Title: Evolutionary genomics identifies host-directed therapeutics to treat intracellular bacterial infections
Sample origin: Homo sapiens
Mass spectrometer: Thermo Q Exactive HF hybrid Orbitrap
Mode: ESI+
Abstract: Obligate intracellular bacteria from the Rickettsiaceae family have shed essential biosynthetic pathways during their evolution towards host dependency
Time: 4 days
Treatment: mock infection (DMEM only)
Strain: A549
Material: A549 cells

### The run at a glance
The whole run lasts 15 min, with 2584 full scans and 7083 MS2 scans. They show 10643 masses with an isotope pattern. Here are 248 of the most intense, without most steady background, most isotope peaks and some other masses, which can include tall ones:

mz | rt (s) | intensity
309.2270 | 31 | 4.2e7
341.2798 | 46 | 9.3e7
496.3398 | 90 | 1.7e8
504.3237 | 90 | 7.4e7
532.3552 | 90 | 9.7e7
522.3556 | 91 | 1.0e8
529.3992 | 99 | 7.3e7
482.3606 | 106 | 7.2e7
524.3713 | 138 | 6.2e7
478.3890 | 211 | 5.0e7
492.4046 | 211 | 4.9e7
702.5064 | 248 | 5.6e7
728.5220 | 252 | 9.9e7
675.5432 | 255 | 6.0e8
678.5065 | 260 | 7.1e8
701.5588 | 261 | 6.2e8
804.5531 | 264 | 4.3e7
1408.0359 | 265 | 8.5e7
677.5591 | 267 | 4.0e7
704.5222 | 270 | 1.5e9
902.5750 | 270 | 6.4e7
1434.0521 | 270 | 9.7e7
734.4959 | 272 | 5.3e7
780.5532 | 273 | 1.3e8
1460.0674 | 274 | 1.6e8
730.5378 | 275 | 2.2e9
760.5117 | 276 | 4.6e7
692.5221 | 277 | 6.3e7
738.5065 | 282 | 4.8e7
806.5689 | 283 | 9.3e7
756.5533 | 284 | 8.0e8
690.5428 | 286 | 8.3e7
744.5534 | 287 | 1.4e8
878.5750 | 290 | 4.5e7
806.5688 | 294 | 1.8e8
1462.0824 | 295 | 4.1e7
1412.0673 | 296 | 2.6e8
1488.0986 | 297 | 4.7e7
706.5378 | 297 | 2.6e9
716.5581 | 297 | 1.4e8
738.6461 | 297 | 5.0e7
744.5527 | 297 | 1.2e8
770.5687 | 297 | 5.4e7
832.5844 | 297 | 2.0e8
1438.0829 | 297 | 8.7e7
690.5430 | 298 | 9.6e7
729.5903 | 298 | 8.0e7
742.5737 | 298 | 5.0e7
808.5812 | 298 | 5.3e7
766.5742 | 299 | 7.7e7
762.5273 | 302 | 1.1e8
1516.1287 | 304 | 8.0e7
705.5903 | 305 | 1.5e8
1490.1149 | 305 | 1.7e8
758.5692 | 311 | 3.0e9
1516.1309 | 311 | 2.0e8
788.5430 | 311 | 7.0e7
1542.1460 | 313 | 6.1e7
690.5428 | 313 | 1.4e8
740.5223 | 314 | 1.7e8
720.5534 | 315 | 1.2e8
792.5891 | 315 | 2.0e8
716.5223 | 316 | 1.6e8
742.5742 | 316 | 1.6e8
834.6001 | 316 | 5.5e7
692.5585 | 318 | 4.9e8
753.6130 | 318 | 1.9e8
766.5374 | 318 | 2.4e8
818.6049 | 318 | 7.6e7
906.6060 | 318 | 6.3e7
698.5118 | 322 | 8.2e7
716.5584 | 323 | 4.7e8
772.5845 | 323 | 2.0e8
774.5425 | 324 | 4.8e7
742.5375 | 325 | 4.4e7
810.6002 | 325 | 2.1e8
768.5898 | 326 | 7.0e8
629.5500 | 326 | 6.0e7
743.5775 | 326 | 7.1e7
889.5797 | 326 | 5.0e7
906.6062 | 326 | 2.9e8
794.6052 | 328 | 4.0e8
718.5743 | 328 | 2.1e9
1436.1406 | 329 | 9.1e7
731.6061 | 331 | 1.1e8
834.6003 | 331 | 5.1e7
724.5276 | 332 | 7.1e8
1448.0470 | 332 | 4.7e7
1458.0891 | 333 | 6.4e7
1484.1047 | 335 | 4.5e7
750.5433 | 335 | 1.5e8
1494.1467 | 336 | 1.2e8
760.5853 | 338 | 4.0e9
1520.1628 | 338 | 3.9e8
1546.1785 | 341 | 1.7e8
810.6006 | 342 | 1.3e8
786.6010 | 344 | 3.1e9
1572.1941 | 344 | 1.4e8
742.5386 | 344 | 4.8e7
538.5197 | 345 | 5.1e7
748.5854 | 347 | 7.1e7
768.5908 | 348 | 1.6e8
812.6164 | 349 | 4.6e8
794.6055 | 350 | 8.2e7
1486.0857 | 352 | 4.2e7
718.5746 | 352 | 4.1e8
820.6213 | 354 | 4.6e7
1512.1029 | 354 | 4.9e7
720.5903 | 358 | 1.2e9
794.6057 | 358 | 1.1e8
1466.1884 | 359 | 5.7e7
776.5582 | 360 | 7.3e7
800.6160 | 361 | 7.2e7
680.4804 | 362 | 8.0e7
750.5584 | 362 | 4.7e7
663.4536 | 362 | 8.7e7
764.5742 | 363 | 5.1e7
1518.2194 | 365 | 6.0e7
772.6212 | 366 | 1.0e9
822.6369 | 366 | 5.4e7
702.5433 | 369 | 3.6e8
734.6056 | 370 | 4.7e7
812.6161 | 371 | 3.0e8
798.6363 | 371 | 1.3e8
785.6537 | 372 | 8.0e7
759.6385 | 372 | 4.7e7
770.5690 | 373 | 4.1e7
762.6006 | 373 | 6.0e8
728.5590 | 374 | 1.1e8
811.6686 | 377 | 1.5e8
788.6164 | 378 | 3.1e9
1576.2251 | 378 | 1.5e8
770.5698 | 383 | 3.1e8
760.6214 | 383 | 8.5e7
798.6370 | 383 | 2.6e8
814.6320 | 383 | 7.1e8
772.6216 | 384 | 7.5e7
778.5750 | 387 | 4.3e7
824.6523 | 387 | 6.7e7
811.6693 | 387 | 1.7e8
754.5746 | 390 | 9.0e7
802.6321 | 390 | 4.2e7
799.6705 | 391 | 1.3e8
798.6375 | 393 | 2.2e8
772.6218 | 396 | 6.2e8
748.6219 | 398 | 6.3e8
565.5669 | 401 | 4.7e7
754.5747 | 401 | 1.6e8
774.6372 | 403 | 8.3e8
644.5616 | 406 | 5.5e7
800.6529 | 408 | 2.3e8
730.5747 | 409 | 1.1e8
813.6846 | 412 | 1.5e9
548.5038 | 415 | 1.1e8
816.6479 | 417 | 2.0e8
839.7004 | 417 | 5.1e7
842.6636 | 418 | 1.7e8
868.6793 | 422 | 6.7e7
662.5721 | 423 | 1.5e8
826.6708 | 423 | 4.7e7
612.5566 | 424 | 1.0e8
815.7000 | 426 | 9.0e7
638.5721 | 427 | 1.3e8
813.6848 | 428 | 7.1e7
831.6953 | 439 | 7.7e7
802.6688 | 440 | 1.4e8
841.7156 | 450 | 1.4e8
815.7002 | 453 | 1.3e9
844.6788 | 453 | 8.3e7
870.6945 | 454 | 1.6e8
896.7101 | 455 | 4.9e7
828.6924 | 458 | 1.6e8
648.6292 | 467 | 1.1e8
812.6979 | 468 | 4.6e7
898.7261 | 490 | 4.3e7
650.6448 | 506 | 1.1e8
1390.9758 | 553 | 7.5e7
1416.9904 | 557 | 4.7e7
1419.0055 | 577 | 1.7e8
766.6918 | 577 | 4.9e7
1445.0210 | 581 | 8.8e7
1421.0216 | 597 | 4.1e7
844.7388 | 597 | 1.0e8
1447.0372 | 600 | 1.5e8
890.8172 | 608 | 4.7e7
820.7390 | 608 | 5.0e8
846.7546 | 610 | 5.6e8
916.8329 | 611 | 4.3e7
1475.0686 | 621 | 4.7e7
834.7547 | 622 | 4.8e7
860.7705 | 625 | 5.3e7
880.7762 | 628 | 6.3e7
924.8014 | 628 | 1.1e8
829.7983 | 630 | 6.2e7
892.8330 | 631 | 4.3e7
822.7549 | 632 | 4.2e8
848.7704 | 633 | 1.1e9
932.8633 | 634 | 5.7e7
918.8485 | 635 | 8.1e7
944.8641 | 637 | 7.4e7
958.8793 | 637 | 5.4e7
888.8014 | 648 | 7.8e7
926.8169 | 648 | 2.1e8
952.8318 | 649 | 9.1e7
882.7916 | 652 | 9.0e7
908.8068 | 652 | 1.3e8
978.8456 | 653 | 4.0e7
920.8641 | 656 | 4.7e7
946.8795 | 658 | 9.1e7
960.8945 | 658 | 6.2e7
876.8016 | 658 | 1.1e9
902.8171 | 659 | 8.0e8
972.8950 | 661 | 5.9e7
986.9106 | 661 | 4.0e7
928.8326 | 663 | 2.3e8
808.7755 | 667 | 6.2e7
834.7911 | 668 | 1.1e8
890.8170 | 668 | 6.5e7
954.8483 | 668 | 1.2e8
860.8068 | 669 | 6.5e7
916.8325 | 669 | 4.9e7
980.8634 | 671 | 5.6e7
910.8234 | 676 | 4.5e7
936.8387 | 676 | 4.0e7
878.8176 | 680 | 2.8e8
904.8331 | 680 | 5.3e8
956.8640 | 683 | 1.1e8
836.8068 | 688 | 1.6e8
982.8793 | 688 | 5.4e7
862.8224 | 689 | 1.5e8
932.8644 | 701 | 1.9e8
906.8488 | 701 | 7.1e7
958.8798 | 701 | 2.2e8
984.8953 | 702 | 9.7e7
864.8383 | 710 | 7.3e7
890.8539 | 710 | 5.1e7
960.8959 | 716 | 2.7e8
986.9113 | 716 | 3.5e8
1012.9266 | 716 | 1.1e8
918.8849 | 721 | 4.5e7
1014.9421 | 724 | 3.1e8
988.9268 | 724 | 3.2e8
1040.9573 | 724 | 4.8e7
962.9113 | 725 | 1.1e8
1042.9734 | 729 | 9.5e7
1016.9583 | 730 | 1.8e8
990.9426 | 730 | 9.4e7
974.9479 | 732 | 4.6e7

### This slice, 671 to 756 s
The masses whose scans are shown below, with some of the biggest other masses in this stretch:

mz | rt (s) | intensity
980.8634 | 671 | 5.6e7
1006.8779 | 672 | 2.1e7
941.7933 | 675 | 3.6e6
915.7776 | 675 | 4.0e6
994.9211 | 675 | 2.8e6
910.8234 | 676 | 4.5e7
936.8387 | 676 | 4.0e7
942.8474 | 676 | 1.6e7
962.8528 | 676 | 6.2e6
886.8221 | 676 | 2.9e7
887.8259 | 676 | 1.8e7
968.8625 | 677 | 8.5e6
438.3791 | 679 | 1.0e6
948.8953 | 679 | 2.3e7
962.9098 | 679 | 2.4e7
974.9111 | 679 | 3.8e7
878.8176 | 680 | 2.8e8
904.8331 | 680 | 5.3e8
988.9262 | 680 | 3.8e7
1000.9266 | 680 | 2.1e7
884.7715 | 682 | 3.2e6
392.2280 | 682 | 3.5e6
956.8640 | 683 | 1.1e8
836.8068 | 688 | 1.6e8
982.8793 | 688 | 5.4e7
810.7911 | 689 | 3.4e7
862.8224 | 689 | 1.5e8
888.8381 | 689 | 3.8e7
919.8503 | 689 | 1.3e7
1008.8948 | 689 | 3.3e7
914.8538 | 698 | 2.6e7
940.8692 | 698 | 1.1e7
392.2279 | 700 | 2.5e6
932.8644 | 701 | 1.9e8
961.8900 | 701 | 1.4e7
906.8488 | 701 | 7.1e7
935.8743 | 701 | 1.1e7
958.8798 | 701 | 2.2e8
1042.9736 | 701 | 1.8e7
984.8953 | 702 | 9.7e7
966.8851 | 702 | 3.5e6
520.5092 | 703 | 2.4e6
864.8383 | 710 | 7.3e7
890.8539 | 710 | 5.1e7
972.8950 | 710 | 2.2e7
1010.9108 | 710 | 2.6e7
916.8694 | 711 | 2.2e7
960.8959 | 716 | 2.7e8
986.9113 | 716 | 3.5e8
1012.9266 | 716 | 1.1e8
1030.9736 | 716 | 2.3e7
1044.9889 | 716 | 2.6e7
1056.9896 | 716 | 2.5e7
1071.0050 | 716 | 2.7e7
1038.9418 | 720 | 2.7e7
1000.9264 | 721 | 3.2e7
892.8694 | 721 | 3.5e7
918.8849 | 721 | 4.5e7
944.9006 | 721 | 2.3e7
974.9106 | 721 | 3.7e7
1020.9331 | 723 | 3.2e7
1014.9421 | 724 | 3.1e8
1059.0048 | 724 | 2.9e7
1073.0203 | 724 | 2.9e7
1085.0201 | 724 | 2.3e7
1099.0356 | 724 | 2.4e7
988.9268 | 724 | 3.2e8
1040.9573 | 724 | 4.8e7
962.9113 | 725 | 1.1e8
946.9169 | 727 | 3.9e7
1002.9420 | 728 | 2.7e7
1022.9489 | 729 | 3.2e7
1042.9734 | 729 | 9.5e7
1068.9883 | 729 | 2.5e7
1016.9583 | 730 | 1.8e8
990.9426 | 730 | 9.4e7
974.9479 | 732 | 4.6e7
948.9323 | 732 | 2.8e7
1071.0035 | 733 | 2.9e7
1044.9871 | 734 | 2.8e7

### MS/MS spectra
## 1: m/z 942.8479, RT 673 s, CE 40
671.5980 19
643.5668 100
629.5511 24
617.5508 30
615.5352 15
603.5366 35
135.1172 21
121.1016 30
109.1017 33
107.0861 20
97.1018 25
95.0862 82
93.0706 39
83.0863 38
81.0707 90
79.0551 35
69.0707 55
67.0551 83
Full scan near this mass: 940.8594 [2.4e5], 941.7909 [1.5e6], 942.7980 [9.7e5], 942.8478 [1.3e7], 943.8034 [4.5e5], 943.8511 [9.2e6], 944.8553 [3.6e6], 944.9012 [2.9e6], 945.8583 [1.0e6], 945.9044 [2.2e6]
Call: Best ion formula, uncertain: C60H112NO6+. (p = 0.81).
Annotated peaks: 603.5366: C39H71O4+; 135.1172: C10H15+; 121.1016: C9H13+; 109.1017: C8H13+; 107.0861: C8H11+; 97.1018: C7H13+; 95.0862: C7H11+; 93.0706: C7H9+; 83.0863: C6H11+; 81.0707: C6H9+; 79.0551: C6H7+; 69.0707: C5H9+; 67.0551: C5H7+

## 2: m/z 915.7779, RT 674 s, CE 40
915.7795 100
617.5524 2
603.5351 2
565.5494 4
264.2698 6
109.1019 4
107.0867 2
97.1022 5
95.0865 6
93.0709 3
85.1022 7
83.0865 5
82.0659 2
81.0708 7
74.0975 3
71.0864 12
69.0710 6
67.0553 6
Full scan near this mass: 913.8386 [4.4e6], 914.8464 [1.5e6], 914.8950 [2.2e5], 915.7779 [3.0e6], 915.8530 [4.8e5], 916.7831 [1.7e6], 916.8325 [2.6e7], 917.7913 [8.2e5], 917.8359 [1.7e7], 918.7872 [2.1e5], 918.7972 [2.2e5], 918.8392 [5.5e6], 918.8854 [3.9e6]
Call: Best ion formula, uncertain: C59H104NaO5+. Another ion of the same compound would help confirm this. (p = 0.62).
Annotated peaks: 915.7795: C59H104NaO5+ precursor; 603.5351: C37H72NaO4+; 109.1019: C8H13+; 107.0867: C8H11+; 97.1022: C7H13+; 95.0865: C7H11+; 93.0709: C7H9+; 85.1022: C6H13+; 83.0865: C6H11+; 81.0708: C6H9+; 71.0864: C5H11+; 69.0710: C5H9+; 67.0553: C5H7+

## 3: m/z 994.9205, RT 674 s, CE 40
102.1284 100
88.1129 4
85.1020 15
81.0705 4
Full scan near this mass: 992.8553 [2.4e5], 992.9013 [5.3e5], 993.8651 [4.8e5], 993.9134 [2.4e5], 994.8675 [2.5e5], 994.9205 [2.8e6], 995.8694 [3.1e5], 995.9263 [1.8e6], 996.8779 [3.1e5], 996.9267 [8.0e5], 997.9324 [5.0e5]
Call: Small ions: 102.1284 C6H16N+, 85.1020 C6H13+. No formula scored well. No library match.

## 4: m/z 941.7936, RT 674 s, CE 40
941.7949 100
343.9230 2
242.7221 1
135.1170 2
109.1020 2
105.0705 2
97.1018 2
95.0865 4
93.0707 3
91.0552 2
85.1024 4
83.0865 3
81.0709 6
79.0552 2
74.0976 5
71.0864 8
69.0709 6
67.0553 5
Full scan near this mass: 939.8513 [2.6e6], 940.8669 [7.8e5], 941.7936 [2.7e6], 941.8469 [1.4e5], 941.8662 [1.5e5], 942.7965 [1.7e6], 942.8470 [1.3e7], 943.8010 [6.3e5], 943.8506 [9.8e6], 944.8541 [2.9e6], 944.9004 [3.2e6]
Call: Best ion formula, uncertain: C61H106NaO5+.
Annotated peaks: 941.7949: C61H106NaO5+ precursor; 135.1170: C10H15+; 109.1020: C8H13+; 105.0705: C8H9+; 97.1018: C7H13+; 95.0865: C7H11+; 93.0707: C7H9+; 91.0552: C7H7+; 85.1024: C6H13+; 83.0865: C6H11+; 81.0709: C6H9+; 79.0552: C6H7+; 71.0864: C5H11+; 69.0709: C5H9+; 67.0553: C5H7+

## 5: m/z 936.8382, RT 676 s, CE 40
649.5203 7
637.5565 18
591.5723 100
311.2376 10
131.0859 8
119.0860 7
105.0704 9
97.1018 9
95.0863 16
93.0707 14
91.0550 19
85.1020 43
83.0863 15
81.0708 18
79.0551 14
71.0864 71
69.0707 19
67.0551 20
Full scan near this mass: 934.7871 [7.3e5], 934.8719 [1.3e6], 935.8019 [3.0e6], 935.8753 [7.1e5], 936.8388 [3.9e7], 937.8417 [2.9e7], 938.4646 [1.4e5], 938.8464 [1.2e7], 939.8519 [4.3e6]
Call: Best ion formula, uncertain: C61H110NO5+. (p = 0.78).
Annotated peaks: 131.0859: C10H11+; 119.0860: C9H11+; 105.0704: C8H9+; 97.1018: C7H13+; 95.0863: C7H11+; 93.0707: C7H9+; 91.0550: C7H7+; 85.1020: C6H13+; 83.0863: C6H11+; 81.0708: C6H9+; 79.0551: C6H7+; 71.0864: C5H11+; 69.0707: C5H9+; 67.0551: C5H7+

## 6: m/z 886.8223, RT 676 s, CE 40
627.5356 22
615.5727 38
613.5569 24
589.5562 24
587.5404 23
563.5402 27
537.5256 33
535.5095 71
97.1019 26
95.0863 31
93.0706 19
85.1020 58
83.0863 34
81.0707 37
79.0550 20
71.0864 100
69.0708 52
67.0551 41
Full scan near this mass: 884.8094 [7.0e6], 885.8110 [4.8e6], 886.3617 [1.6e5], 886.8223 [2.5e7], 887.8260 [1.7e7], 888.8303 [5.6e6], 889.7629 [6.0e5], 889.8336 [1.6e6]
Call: Best ion formula, uncertain: C57H108NO5+.
Annotated peaks: 97.1019: C7H13+; 95.0863: C7H11+; 93.0706: C7H9+; 85.1020: C6H13+; 83.0863: C6H11+; 81.0707: C6H9+; 79.0550: C6H7+; 71.0864: C5H11+; 69.0708: C5H9+; 67.0551: C5H7+

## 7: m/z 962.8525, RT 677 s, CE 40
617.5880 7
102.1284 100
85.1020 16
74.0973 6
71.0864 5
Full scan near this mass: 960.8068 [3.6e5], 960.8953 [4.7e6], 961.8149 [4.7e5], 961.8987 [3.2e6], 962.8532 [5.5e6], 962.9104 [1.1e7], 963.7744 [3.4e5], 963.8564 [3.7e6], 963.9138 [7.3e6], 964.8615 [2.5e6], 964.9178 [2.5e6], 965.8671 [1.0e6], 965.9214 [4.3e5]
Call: Best ion formula, uncertain: C63H112NO5+. (p = 0.68) The spectrum may be mixed.
Annotated peaks: 85.1020: C6H13+; 71.0864: C5H11+

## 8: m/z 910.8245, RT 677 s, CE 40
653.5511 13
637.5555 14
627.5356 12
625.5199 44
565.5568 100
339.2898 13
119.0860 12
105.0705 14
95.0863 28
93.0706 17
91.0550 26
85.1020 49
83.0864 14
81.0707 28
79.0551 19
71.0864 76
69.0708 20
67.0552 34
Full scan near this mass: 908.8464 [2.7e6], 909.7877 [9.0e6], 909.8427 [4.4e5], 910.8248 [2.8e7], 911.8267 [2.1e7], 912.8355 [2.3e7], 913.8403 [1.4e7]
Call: Best ion formula, uncertain: C59H108NO5+. (p = 0.65).
Annotated peaks: 119.0860: C9H11+; 105.0705: C8H9+; 95.0863: C7H11+; 93.0706: C7H9+; 91.0550: C7H7+; 85.1020: C6H13+; 83.0864: C6H11+; 81.0707: C6H9+; 79.0551: C6H7+; 71.0864: C5H11+; 69.0708: C5H9+; 67.0552: C5H7+

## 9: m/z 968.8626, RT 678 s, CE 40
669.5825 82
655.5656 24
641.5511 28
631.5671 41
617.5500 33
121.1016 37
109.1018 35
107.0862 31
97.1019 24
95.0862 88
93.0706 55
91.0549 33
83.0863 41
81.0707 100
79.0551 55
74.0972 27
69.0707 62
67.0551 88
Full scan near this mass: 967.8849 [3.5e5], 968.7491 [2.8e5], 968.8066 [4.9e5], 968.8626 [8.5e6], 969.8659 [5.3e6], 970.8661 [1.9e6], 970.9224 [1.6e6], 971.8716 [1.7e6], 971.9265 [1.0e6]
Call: Best ion formula, uncertain: C60H115NNaO6+. Another ion of the same compound would help confirm this. (p = 0.66).
Annotated peaks: 669.5825: C42H78NaO4+; 655.5656: C41H76NaO4+; 641.5511: C40H74NaO4+; 631.5671: C39H76NaO4+; 617.5500: C38H74NaO4+; 121.1016: C9H13+; 109.1018: C8H13+; 107.0862: C8H11+; 97.1019: C7H13+; 95.0862: C7H11+; 93.0706: C7H9+; 91.0549: C7H7+; 83.0863: C6H11+; 81.0707: C6H9+; 79.0551: C6H7+; 74.0972: C4H12N+; 69.0707: C5H9+; 67.0551: C5H7+

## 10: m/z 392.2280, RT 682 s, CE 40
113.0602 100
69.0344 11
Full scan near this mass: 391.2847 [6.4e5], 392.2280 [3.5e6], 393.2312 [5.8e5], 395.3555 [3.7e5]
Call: [M+NH4]+ of C18H30O8; a weak lead is C=C(C)C(=O)OCCOCCOCCOCCOCCOC(=O)C(=C)C or something close to it. (p = 0.52).
Possible structures for C18H30O8 [M+NH4]+ (probability): C=C(C)C(=O)OCCOCCOCCOCCOCCOC(=O)C(=C)C, p=37%; not listed, p=63%
Annotated peaks: 113.0602: C6H9O2+; 69.0344: C4H5O+

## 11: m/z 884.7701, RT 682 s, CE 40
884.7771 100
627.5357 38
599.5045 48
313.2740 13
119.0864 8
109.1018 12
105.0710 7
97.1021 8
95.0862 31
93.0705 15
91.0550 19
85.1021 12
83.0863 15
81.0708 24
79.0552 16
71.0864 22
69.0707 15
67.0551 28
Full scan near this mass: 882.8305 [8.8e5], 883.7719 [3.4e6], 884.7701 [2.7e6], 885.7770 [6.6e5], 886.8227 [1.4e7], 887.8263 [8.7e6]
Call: Small ions: 119.0864 C9H11+, 109.1018 C8H13+, 105.0710 C8H9+, 97.1021 C7H13+, 95.0862 C7H11+, 93.0705 C7H9+, 91.0550 C7H7+, 85.1021 C6H13+, 83.0863 C6H11+, 81.0708 C6H9+, 79.0552 C6H7+, 71.0864 C5H11+, 69.0707 C5H9+, 67.0551 C5H7+. Possible markers: 91.0550 (benzyl or tropylium). No formula scored well. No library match.

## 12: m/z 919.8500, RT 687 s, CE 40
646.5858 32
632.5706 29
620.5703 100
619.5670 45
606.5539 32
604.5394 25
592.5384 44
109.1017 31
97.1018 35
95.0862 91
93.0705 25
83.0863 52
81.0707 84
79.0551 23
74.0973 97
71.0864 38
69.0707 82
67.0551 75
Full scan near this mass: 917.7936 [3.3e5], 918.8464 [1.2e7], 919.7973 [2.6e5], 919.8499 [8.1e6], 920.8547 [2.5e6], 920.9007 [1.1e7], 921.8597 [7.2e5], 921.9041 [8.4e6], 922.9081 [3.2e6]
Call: The ion is C58H112NO6+. (p = 0.97) Class: Glycerolipids. The selected precursor is its M+1 isotope peak.

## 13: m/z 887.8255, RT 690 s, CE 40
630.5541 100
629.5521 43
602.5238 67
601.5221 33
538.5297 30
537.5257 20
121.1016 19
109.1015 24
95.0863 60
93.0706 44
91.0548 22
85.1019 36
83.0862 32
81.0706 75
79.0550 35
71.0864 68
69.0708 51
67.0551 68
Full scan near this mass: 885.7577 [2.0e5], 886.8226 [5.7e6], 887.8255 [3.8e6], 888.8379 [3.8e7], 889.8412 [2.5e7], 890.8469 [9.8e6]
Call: Best ion formula, uncertain: C57H108NO5+. The selected precursor is its M+1 isotope peak. (p = 0.72)

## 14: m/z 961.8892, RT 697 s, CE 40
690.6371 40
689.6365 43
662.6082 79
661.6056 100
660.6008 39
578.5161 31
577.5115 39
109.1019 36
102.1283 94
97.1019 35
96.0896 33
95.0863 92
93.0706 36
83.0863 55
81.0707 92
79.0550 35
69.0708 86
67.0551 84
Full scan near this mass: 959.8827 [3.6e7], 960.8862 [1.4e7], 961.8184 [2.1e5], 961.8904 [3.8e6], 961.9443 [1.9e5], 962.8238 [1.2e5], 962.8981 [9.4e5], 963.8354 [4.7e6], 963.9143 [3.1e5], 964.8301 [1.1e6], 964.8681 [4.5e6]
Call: The ion is C60H117N2O6+. Another ion of the same compound would help confirm this. (p = 0.97).
Annotated peaks: 689.6365: C44H83NO4+•; 661.6056: C42H79NO4+•; 578.5161: C36H68NO4+; 577.5115: C36H67NO4+•; 109.1019: C8H13+; 102.1283: C6H16N+; 97.1019: C7H13+; 95.0863: C7H11+; 93.0706: C7H9+; 83.0863: C6H11+; 81.0707: C6H9+; 79.0550: C6H7+; 69.0708: C5H9+; 67.0551: C5H7+

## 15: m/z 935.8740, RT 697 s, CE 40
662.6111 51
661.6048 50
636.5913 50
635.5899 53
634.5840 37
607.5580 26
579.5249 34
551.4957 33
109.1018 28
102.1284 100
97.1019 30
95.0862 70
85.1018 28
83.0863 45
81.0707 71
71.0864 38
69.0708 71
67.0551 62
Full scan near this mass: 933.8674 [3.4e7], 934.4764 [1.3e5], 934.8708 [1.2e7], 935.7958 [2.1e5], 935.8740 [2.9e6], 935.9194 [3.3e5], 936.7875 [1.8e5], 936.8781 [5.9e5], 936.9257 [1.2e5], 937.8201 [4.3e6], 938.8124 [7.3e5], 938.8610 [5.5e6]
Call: The ion is C58H115N2O6+. Another ion of the same compound would help confirm this. (p = 0.97).
Annotated peaks: 662.6111: C42H80NO4+; 661.6048: C42H79NO4+•; 109.1018: C8H13+; 102.1284: C6H16N+; 97.1019: C7H13+; 95.0862: C7H11+; 85.1018: C6H13+; 83.0863: C6H11+; 81.0707: C6H9+; 71.0864: C5H11+; 69.0708: C5H9+; 67.0551: C5H7+

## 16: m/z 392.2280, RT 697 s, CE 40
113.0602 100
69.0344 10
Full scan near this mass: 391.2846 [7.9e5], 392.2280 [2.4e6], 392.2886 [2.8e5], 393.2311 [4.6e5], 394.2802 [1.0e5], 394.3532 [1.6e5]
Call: Likely formula C18H30O8 ([M+NH4]+, ion C18H34NO8+). (p = 0.98).
Possible structures for C18H30O8 [M+NH4]+ (probability): C=C(C)C(=O)OCCOCCOCCOCCOCCOC(=O)C(=C)C, p=53%; not listed, p=47%
Annotated peaks: 113.0602: C6H9O2+; 69.0344: C4H5O+

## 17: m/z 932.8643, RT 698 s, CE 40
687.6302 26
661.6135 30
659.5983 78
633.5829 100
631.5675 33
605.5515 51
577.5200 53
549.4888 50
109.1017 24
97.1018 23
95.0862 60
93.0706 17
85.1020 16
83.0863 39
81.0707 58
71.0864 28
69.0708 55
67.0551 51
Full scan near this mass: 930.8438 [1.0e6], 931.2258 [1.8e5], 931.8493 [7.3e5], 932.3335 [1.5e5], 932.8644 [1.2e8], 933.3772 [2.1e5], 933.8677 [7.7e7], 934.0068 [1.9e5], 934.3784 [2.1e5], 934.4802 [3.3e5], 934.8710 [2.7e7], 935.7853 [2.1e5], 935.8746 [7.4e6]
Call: Level 3: TG 56:2 | C59H110O6 | [M+NH4]+.
Annotated peaks: 109.1017: C8H13+; 97.1018: C7H13+; 95.0862: C7H11+; 93.0706: C7H9+; 85.1020: C6H13+; 83.0863: C6H11+; 81.0707: C6H9+; 71.0864: C5H11+; 69.0708: C5H9+; 67.0551: C5H7+

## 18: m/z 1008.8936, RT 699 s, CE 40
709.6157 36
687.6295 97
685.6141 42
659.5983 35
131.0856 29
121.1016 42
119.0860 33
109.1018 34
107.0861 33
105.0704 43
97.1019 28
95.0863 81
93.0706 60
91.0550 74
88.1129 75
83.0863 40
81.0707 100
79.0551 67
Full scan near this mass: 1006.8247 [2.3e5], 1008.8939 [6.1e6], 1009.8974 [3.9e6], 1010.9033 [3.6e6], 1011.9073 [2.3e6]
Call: The ion is C65H118NO6+. (p = 0.99). Class: Glycerolipids.
Annotated peaks: 709.6157: C47H81O4+; 131.0856: C10H11+; 121.1016: C9H13+; 119.0860: C9H11+; 109.1018: C8H13+; 107.0861: C8H11+; 105.0704: C8H9+; 97.1019: C7H13+; 95.0863: C7H11+; 93.0706: C7H9+; 91.0550: C7H7+; 83.0863: C6H11+; 81.0707: C6H9+; 79.0551: C6H7+

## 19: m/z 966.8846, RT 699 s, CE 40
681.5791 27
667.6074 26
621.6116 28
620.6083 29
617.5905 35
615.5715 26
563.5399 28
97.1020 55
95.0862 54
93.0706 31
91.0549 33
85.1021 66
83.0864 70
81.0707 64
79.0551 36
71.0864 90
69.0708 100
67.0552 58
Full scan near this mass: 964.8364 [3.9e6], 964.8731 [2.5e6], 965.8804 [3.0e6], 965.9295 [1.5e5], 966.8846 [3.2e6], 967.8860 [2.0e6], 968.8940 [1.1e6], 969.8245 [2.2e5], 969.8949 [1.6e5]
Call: The ion is C63H116NO5+. Another ion of the same compound would help confirm this. (p = 0.91).
Annotated peaks: 667.6074: C45H79O3+; 617.5905: C41H77O3+; 97.1020: C7H13+; 95.0862: C7H11+; 93.0706: C7H9+; 91.0549: C7H7+; 85.1021: C6H13+; 83.0864: C6H11+; 81.0707: C6H9+; 79.0551: C6H7+; 71.0864: C5H11+; 69.0708: C5H9+; 67.0552: C5H7+

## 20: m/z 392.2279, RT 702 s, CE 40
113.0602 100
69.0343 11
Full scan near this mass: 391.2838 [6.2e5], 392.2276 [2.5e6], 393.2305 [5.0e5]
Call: Likely formula C18H30O8 ([M+NH4]+, ion C18H34NO8+). (p = 0.98).
Possible structures for C18H30O8 [M+NH4]+ (probability): C=C(C)C(=O)OCCOCCOCCOCCOCCOC(=O)C(=C)C, p=53%; not listed, p=47%
Annotated peaks: 113.0602: C6H9O2+; 69.0343: C4H5O+

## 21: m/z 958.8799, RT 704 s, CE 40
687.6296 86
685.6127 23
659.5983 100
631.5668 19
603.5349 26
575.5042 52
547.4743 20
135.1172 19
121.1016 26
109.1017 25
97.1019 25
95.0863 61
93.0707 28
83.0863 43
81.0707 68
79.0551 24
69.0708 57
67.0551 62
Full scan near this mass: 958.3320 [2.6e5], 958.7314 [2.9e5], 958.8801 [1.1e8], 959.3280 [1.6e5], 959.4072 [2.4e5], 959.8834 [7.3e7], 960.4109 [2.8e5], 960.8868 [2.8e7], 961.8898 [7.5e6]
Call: [M+NH4]+ of TG 58:3, C61H112O6 (rule-based lipid annotation).
Annotated peaks: 547.4743: C35H63O4+; 135.1172: C10H15+; 121.1016: C9H13+; 109.1017: C8H13+; 97.1019: C7H13+; 95.0863: C7H11+; 93.0707: C7H9+; 83.0863: C6H11+; 81.0707: C6H9+; 79.0551: C6H7+; 69.0708: C5H9+; 67.0551: C5H7+

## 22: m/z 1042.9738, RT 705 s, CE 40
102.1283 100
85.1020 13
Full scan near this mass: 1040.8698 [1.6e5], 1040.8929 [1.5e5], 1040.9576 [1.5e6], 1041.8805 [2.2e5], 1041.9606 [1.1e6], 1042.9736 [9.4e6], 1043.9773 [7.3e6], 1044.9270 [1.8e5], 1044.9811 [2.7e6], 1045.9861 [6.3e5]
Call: The ion is C67H128NO6+. (p = 0.90). Class: Glycerolipids.
Annotated peaks: 85.1020: C6H13+

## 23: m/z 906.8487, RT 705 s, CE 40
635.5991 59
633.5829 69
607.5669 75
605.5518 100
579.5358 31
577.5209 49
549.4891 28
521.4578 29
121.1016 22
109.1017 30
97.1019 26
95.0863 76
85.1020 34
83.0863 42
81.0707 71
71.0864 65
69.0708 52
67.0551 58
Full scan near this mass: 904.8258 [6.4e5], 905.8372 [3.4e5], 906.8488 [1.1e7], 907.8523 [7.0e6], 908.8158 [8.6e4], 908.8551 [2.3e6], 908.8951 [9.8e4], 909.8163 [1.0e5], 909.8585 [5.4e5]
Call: [M+NH4]+ of TG 54:1, C57H108O6 (rule-based lipid annotation).
Annotated peaks: 577.5209: C37H69O4+; 121.1016: C9H13+; 109.1017: C8H13+; 97.1019: C7H13+; 95.0863: C7H11+; 85.1020: C6H13+; 83.0863: C6H11+; 81.0707: C6H9+; 71.0864: C5H11+; 69.0708: C5H9+; 67.0551: C5H7+

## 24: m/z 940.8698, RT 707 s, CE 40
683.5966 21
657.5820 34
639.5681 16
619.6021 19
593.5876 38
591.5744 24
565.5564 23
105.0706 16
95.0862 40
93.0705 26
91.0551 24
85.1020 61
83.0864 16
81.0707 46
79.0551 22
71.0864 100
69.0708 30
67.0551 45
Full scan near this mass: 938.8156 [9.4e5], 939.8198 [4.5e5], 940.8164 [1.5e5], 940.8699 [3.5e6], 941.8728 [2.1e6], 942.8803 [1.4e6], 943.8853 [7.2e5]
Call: The ion is C61H114NO5+. Another ion of the same compound would help confirm this. (p = 0.96).
Annotated peaks: 591.5744: C39H75O3+; 105.0706: C8H9+; 95.0862: C7H11+; 93.0705: C7H9+; 91.0551: C7H7+; 85.1020: C6H13+; 83.0864: C6H11+; 81.0707: C6H9+; 79.0551: C6H7+; 71.0864: C5H11+; 69.0708: C5H9+; 67.0551: C5H7+

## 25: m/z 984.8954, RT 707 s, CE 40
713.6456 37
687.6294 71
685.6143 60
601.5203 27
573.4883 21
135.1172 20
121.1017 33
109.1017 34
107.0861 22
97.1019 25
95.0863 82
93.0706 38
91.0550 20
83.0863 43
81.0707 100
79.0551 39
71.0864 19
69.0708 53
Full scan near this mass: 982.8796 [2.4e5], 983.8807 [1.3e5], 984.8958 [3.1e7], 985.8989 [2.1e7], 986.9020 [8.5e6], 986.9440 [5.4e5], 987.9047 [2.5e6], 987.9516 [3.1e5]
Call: Lipid: TG 60:4 (C63H114O6, [M+NH4]+).
Annotated peaks: 135.1172: C10H15+; 121.1017: C9H13+; 109.1017: C8H13+; 107.0861: C8H11+; 97.1019: C7H13+; 95.0863: C7H11+; 93.0706: C7H9+; 91.0550: C7H7+; 83.0863: C6H11+; 81.0707: C6H9+; 79.0551: C6H7+; 71.0864: C5H11+; 69.0708: C5H9+

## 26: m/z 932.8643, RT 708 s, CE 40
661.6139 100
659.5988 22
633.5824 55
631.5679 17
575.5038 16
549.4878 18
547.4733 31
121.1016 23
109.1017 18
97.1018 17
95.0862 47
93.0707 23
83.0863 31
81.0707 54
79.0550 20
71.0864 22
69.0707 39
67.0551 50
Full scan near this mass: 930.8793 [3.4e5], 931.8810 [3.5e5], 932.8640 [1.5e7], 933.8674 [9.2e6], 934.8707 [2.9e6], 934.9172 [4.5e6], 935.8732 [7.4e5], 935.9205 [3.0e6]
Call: Level 3: TG 56:2 | C59H110O6 | [M+NH4]+.
Annotated peaks: 631.5679: C41H75O4+; 121.1016: C9H13+; 109.1017: C8H13+; 97.1018: C7H13+; 95.0862: C7H11+; 93.0707: C7H9+; 83.0863: C6H11+; 81.0707: C6H9+; 79.0550: C6H7+; 71.0864: C5H11+; 69.0707: C5H9+; 67.0551: C5H7+

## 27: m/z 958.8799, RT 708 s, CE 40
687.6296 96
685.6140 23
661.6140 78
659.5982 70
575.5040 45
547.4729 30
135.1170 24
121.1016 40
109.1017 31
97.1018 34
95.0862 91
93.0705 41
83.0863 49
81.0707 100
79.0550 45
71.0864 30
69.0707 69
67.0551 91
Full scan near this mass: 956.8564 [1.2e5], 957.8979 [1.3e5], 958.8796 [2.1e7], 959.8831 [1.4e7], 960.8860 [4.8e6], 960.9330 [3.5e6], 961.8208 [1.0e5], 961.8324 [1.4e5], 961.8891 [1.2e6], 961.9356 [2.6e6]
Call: [M+NH4]+ of TG 58:3, C61H112O6 (rule-based lipid annotation).
Annotated peaks: 135.1170: C10H15+; 121.1016: C9H13+; 109.1017: C8H13+; 97.1018: C7H13+; 95.0862: C7H11+; 93.0705: C7H9+; 83.0863: C6H11+; 81.0707: C6H9+; 79.0550: C6H7+; 71.0864: C5H11+; 69.0707: C5H9+; 67.0551: C5H7+

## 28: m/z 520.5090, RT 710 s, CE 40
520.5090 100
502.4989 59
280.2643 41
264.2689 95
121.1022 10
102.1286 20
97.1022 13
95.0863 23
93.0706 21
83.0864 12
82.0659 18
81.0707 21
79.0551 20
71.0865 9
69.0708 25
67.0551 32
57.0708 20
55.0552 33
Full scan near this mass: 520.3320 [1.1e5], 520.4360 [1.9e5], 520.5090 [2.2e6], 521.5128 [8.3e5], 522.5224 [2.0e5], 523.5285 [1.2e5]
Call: Cer 18:1;O2/16:0, C34H67NO3, [M+H-H2O]+; ceramide by its class-specific fragments.
Annotated peaks: 520.5090: C34H66NO2+ precursor; 280.2643: C18H34NO+; 121.1022: C9H13+; 102.1286: C6H16N+; 97.1022: C7H13+; 95.0863: C7H11+; 93.0706: C7H9+; 83.0864: C6H11+; 82.0659: C5H8N+; 81.0707: C6H9+; 79.0551: C6H7+; 71.0865: C5H11+; 69.0708: C5H9+; 67.0551: C5H7+; 57.0708: C4H9+; 55.0552: C4H7+

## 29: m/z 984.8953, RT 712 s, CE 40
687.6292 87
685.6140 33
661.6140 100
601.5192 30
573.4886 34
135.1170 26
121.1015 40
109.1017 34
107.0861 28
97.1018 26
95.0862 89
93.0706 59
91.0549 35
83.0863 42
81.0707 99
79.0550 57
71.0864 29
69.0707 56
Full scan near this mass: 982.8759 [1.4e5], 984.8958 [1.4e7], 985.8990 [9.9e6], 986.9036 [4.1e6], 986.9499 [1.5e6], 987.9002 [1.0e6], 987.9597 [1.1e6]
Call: triacylglycerol; TG 60:4; C63H114O6; [M+NH4]+. Only the total of carbons and double bonds is known.
Annotated peaks: 135.1170: C10H15+; 121.1015: C9H13+; 109.1017: C8H13+; 107.0861: C8H11+; 97.1018: C7H13+; 95.0862: C7H11+; 93.0706: C7H9+; 91.0549: C7H7+; 83.0863: C6H11+; 81.0707: C6H9+; 79.0550: C6H7+; 71.0864: C5H11+; 69.0707: C5H9+

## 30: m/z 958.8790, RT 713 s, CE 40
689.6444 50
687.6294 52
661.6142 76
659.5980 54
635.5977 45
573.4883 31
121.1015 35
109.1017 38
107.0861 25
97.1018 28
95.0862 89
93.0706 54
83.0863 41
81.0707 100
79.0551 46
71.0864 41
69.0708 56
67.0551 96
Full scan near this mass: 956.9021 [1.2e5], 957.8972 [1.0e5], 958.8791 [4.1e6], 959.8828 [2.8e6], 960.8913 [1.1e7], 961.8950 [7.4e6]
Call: [M+NH4]+ of TG 58:3, C61H112O6 (rule-based lipid annotation).
Annotated peaks: 121.1015: C9H13+; 109.1017: C8H13+; 107.0861: C8H11+; 97.1018: C7H13+; 95.0862: C7H11+; 93.0706: C7H9+; 83.0863: C6H11+; 81.0707: C6H9+; 79.0551: C6H7+; 71.0864: C5H11+; 69.0708: C5H9+; 67.0551: C5H7+

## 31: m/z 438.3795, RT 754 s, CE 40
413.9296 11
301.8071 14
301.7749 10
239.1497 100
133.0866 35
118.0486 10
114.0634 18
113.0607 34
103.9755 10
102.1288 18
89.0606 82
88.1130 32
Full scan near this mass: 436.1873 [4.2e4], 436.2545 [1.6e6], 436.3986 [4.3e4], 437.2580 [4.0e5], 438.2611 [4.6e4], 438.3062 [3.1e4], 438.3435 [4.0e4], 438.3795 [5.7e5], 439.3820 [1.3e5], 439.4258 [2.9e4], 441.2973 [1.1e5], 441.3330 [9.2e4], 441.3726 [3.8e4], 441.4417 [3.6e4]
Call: Best ion formula, uncertain: C23H52NO6+. (p = 0.75). Class: Organooxygen compounds.
Annotated peaks: 239.1497: C10H23O6+; 113.0607: C6H9O2+

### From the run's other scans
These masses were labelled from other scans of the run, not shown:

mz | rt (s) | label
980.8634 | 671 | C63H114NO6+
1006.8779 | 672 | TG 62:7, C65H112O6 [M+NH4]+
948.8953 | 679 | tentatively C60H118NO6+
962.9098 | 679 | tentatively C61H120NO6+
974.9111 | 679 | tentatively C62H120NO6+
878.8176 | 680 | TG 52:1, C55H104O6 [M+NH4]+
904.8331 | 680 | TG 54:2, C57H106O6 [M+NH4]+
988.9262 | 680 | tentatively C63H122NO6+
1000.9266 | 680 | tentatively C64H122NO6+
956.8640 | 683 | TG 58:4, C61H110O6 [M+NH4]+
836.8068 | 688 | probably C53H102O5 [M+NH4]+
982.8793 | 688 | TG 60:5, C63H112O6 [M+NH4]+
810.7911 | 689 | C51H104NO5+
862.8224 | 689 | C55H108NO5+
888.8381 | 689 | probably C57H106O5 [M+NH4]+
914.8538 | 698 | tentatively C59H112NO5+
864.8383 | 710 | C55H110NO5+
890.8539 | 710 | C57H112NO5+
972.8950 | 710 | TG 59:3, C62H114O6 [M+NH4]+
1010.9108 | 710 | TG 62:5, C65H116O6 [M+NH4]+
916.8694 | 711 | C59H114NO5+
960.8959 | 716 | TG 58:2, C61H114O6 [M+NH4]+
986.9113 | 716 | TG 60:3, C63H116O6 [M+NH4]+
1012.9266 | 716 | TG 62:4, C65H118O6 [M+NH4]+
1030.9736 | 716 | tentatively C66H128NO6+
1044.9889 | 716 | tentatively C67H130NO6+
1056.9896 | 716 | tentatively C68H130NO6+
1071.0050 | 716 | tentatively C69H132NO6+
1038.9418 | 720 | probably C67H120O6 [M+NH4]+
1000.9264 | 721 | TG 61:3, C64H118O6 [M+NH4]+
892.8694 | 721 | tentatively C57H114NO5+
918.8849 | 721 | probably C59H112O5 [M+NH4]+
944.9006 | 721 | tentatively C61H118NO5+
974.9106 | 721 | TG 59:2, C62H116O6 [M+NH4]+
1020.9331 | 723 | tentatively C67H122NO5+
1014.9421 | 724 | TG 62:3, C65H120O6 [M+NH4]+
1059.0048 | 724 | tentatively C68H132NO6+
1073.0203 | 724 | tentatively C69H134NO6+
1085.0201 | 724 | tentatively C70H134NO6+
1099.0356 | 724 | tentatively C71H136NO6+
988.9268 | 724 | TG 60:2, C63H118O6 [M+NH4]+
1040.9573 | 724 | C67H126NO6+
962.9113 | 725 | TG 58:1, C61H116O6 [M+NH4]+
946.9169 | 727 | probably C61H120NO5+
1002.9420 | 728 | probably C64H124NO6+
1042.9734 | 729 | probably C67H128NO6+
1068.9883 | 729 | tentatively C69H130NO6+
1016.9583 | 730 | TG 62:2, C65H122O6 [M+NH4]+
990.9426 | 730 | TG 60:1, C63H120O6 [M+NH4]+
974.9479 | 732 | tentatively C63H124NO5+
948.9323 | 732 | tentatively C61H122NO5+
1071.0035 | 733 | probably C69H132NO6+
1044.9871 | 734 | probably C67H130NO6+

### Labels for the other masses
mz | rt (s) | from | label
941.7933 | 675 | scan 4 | tentatively C61H106NaO5+
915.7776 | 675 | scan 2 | tentatively C59H104NaO5+
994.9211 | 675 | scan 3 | unknown
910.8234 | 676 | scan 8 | tentatively C59H108NO5+
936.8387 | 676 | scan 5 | tentatively C61H110NO5+
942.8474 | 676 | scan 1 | tentatively C60H112NO6+
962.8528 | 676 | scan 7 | tentatively C63H112NO5+ (the spectrum may be mixed)
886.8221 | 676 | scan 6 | tentatively C57H108NO5+
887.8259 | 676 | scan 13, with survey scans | probably an isotope peak of 886.8221
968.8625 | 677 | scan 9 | tentatively C60H115NNaO6+
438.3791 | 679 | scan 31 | tentatively C23H52NO6+
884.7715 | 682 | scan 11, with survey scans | probably an isotope peak of 883.7727
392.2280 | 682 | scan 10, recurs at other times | tentatively C=C(C)C(=O)OCCOCCOCCOCCOCCOC(=O)C(=C)C or an isomer, C18H30O8 [M+NH4]+, usually a lab contaminant (perhaps background, or a peak's tail)
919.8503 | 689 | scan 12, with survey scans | probably an isotope peak of 918.8467
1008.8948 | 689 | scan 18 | C65H118NO6+
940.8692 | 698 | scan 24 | probably C61H114NO5+
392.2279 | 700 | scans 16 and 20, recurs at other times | probably C18H30O8 [M+NH4]+ (perhaps background, or a peak's tail)
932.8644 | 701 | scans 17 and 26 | TG 56:2, C59H110O6 [M+NH4]+
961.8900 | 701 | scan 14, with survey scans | probably an isotope peak of 958.8798, and not the ion that its scan alone suggests
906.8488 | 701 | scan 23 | TG 54:1, C57H108O6 [M+NH4]+
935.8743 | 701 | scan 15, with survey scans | probably an isotope peak of 932.8644, and not the ion that its scan alone suggests
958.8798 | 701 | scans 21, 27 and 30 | TG 58:3, C61H112O6 [M+NH4]+
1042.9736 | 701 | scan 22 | C67H128NO6+
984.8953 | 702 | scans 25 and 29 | TG 60:4, C63H114O6 [M+NH4]+
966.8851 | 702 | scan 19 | probably C63H116NO5+
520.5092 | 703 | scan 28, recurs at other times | Cer 18:1;O2/16:0, C34H67NO3 [M+H-H2O]+ (perhaps background, or a peak's tail)
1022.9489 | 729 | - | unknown